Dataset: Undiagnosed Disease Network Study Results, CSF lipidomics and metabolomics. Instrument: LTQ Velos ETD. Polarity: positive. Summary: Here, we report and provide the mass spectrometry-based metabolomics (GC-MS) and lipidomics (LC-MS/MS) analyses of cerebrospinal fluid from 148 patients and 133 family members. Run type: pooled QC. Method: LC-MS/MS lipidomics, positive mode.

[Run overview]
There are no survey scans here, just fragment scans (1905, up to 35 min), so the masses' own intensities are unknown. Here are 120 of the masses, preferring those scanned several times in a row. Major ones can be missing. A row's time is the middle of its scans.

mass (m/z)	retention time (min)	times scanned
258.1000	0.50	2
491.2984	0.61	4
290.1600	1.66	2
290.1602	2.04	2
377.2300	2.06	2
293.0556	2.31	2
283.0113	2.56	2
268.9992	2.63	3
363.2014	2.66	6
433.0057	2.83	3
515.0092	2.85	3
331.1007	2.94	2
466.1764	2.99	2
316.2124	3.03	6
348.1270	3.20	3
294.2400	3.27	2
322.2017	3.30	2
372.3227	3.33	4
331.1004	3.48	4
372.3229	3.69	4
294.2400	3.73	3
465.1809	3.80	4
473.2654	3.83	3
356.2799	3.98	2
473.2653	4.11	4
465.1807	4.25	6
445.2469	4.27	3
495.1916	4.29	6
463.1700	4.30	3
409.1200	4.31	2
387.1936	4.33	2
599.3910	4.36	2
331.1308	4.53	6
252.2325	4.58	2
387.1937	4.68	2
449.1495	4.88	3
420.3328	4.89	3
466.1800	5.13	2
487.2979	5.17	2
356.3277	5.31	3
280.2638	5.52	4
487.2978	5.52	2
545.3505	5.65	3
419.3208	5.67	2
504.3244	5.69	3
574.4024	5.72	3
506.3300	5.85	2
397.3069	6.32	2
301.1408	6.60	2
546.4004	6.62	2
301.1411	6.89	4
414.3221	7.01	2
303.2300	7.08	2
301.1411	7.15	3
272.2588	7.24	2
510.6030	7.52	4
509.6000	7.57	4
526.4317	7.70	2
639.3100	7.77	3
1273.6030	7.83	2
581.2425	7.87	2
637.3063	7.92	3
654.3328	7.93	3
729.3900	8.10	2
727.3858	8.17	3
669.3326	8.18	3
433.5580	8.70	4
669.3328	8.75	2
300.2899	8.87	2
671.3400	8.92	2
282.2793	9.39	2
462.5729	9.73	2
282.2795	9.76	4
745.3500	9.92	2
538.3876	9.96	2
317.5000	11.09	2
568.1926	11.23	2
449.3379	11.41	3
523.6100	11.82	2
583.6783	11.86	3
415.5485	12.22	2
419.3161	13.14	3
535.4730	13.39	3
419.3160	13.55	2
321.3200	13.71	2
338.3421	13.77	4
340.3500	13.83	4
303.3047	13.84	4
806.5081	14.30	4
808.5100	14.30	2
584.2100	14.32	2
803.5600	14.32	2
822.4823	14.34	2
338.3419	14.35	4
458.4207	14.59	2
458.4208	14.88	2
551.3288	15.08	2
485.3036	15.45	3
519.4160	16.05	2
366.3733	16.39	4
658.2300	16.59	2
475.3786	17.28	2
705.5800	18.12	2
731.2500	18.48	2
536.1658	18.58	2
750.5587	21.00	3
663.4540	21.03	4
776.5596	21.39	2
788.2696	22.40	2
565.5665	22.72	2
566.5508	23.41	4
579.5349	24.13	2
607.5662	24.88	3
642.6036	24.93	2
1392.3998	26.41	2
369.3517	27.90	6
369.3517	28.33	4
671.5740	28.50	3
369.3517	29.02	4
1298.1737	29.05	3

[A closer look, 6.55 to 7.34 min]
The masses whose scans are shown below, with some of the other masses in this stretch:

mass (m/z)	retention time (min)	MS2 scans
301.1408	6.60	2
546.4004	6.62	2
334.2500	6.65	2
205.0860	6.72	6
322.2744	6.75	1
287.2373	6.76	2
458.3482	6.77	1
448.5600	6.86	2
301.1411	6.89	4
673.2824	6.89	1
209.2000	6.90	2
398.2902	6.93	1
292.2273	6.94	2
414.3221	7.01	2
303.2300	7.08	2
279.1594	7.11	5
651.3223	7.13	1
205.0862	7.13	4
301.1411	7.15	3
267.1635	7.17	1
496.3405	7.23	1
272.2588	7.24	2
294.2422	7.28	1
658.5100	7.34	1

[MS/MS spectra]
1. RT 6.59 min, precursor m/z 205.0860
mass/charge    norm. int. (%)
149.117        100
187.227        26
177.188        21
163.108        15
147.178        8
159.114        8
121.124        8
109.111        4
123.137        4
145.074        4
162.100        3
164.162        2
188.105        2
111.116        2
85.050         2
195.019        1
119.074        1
Tentative composition C12H13O3+. A better scan would help confirm this. Some main peaks are unassigned, so the spectrum may be mixed.

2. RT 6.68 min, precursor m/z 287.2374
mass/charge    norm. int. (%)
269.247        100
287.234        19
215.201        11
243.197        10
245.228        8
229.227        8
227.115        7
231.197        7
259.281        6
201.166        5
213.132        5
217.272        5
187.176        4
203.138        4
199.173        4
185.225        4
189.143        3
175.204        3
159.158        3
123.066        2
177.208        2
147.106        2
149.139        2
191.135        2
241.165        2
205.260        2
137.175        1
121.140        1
Tentative composition C20H31O+. A better scan would help confirm this. Some main peaks are unassigned, so the spectrum may be mixed.

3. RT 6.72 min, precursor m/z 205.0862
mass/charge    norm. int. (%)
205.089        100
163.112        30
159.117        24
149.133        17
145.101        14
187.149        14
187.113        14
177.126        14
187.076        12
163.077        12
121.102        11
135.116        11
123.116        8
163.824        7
Tentative composition C12H13O3+. A better scan would help confirm this.

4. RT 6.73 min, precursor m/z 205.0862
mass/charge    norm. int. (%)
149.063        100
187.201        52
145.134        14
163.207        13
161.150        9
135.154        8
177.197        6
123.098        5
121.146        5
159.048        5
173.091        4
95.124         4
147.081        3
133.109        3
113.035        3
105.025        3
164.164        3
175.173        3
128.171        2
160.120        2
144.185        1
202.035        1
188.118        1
Tentative composition C12H13O3+. A better scan would help confirm this. Some main peaks are unassigned, so the spectrum may be mixed.

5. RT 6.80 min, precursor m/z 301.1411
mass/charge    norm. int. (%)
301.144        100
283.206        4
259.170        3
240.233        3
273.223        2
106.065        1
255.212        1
The ion is C16H22NaO4+. Another ion of the same compound would help confirm this.

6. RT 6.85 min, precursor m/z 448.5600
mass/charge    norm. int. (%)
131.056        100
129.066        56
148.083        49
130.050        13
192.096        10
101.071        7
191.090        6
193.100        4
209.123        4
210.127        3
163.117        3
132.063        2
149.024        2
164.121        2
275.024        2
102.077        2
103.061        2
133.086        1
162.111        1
Fragments with one fitting formula: 130.050 C5H8NO3+, 101.071 C4H9N2O+.

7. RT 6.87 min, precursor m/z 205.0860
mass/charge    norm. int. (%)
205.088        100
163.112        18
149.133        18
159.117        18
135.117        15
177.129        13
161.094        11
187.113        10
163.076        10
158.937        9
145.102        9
Tentative composition C12H13O3+. A better scan would help confirm this.

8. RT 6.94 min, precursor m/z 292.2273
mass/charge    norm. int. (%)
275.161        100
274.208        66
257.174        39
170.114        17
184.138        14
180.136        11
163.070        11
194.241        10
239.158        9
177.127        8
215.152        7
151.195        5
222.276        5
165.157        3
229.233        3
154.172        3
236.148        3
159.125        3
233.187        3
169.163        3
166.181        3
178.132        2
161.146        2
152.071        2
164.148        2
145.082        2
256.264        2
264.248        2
Tentative composition C18H30NO2+. Some main peaks are unassigned, so the spectrum may be mixed.

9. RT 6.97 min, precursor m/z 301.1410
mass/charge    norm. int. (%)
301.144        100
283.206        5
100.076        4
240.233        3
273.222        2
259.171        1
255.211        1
The ion is C16H22NaO4+. Another ion of the same compound would help confirm this.

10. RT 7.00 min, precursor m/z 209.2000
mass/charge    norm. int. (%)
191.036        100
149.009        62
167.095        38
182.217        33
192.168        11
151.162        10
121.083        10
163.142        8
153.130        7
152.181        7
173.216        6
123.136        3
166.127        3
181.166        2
Reads as siloxane background ion. A better scan would help confirm this. Estimated probability 0.93.

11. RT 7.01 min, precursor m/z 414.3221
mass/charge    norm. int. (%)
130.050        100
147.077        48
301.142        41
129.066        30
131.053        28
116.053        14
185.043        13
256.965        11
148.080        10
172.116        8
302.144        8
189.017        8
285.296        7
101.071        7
[M+H]+ of C23H43NO5; a weak lead is Glu-C18:0, CCCCCCCCCCCCCCCCCC(=O)NC(CCC(=O)O)C(=O)O or something close to it.

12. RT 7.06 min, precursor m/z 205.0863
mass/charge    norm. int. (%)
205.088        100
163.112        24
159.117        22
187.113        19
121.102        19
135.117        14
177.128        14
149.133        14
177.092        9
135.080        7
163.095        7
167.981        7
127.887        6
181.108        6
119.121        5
Tentative composition C12H13O3+. A better scan would help confirm this.

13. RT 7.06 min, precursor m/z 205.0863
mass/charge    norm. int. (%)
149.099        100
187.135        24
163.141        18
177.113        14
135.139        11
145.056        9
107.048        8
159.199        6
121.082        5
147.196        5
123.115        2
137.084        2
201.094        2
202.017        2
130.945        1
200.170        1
Tentative composition C12H13O3+. A better scan would help confirm this. Some main peaks are unassigned, so the spectrum may be mixed.

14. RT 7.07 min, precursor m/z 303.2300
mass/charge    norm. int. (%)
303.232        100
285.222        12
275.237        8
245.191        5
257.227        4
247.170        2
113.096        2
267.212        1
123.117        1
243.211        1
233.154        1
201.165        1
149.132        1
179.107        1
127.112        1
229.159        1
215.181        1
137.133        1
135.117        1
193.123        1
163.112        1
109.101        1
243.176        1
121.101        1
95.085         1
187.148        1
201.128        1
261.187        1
Tentative composition C20H31O2+. Estimated probability 0.80.
Fragment ions:
  95.085 = C7H11+
  109.101 = C8H13+
  113.096 = C7H13O+
  121.101 = C9H13+
  123.117 = C9H15+
  127.112 = C8H15O+
  135.117 = C10H15+
  137.133 = C10H17+
  149.132 = C11H17+
  163.112 = C11H15O+
  179.107 = C11H15O2+
  187.148 = C14H19+
  193.123 = C12H17O2+
  201.128 = C14H17O+
  201.165 = C15H21+
  215.181 = C16H23+
  229.159 = C16H21O+
  233.154 = C15H21O2+
  243.176 = C17H23O+
  243.211 = C18H27+
  245.191 = C17H25O+
  247.170 = C16H23O2+
  257.227 = C19H29+
  261.187 = C17H25O2+
  267.212 = C20H27+
  275.237 = C19H31O+
  285.222 = C20H29O+
  303.232 = precursor

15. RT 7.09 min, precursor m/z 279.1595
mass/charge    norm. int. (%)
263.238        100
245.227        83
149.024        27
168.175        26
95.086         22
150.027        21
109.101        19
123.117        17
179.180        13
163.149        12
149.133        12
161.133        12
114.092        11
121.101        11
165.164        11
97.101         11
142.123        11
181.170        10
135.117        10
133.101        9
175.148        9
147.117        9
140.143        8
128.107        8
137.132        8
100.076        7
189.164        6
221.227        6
Ion C16H23O4+, likely [M+H]+ of C16H22O4; structure open. Some main peaks are unassigned, so the spectrum may be mixed.

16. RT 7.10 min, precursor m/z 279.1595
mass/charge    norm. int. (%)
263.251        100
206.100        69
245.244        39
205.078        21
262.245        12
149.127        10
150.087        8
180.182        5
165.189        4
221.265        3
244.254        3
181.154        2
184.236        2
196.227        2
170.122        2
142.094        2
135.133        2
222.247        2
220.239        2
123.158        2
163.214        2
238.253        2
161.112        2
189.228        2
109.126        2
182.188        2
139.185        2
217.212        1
The ion is C16H23O4+. A better scan would help confirm this. Some main peaks are unassigned, so the spectrum may be mixed.

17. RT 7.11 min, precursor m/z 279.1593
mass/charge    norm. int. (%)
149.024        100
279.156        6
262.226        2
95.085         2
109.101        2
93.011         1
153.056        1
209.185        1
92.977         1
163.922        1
[M+H]+ of C16H22O4; a weak lead is Dibutyl phthalate, CCCCOC(=O)c1ccccc1C(=O)OCCCC or something close to it. Estimated probability 0.52. Class: Benzene and substituted derivatives.
Fragment ions:
  149.024 = C8H5O3+

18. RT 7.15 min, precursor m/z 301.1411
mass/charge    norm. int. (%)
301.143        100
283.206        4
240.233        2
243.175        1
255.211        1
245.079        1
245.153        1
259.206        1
The ion is C16H22NaO4+. Another ion of the same compound would help confirm this.

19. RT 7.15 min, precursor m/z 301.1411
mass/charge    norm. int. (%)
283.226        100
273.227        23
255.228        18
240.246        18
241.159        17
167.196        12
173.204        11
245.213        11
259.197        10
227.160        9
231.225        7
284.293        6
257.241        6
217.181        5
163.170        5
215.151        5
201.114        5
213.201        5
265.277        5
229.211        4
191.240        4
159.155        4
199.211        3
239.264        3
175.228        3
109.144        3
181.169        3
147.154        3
The ion is C16H22NaO4+. Another ion of the same compound would help confirm this.

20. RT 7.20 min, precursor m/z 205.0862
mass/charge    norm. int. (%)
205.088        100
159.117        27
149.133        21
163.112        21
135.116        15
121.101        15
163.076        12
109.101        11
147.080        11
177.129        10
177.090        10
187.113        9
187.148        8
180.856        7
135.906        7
Tentative composition C12H13O3+. A better scan would help confirm this.

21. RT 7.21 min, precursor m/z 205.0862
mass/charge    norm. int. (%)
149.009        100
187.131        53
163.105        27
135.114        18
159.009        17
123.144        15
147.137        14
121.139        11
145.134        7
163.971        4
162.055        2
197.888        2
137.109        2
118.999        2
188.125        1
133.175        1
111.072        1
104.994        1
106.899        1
Tentative composition C12H13O3+. A better scan would help confirm this. Some main peaks are unassigned, so the spectrum may be mixed.

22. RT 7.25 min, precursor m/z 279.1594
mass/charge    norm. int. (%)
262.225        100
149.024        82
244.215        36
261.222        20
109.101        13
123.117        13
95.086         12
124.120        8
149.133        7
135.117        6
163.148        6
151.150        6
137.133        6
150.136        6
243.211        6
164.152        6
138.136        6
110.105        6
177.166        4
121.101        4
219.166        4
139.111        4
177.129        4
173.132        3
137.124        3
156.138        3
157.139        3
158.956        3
Ion C16H23O4+, likely [M+H]+ of C16H22O4; structure open.

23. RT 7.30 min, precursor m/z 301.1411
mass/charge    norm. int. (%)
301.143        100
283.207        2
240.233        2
The ion is C16H22NaO4+. Another ion of the same compound would help confirm this.

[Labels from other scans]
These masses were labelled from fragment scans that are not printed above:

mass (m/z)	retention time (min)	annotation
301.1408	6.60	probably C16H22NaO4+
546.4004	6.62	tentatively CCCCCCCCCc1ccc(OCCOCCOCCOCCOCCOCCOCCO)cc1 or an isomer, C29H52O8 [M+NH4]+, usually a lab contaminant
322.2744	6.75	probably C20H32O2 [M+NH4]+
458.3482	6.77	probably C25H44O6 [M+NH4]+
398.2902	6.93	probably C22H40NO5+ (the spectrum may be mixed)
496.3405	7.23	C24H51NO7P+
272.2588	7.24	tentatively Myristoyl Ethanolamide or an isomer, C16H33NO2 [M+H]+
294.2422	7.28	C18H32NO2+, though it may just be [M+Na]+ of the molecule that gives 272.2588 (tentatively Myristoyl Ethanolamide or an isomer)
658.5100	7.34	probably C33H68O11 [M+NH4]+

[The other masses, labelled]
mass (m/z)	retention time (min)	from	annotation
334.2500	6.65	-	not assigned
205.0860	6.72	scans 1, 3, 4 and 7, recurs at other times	tentatively C12H13O3+ (the spectrum may be mixed) (perhaps background, or a peak's tail)
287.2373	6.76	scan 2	tentatively C20H31O+ (the spectrum may be mixed)
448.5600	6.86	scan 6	not assigned
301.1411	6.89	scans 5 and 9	probably C16H22NaO4+
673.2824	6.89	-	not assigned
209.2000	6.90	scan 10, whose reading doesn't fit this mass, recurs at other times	not assigned (perhaps background, or a peak's tail)
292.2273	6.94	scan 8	tentatively C18H30NO2+ (the spectrum may be mixed)
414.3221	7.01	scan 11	tentatively Glu-C18:0 or an isomer, C23H43NO5 [M+H]+
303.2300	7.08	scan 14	tentatively C20H31O2+
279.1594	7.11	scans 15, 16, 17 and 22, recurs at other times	tentatively Dibutyl phthalate or an isomer, C16H22O4 [M+H]+, usually a lab contaminant (perhaps background, or a peak's tail)
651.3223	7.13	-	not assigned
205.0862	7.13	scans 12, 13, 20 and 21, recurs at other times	tentatively C12H13O3+ (perhaps background, or a peak's tail)
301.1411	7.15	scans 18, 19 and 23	probably C16H22NaO4+
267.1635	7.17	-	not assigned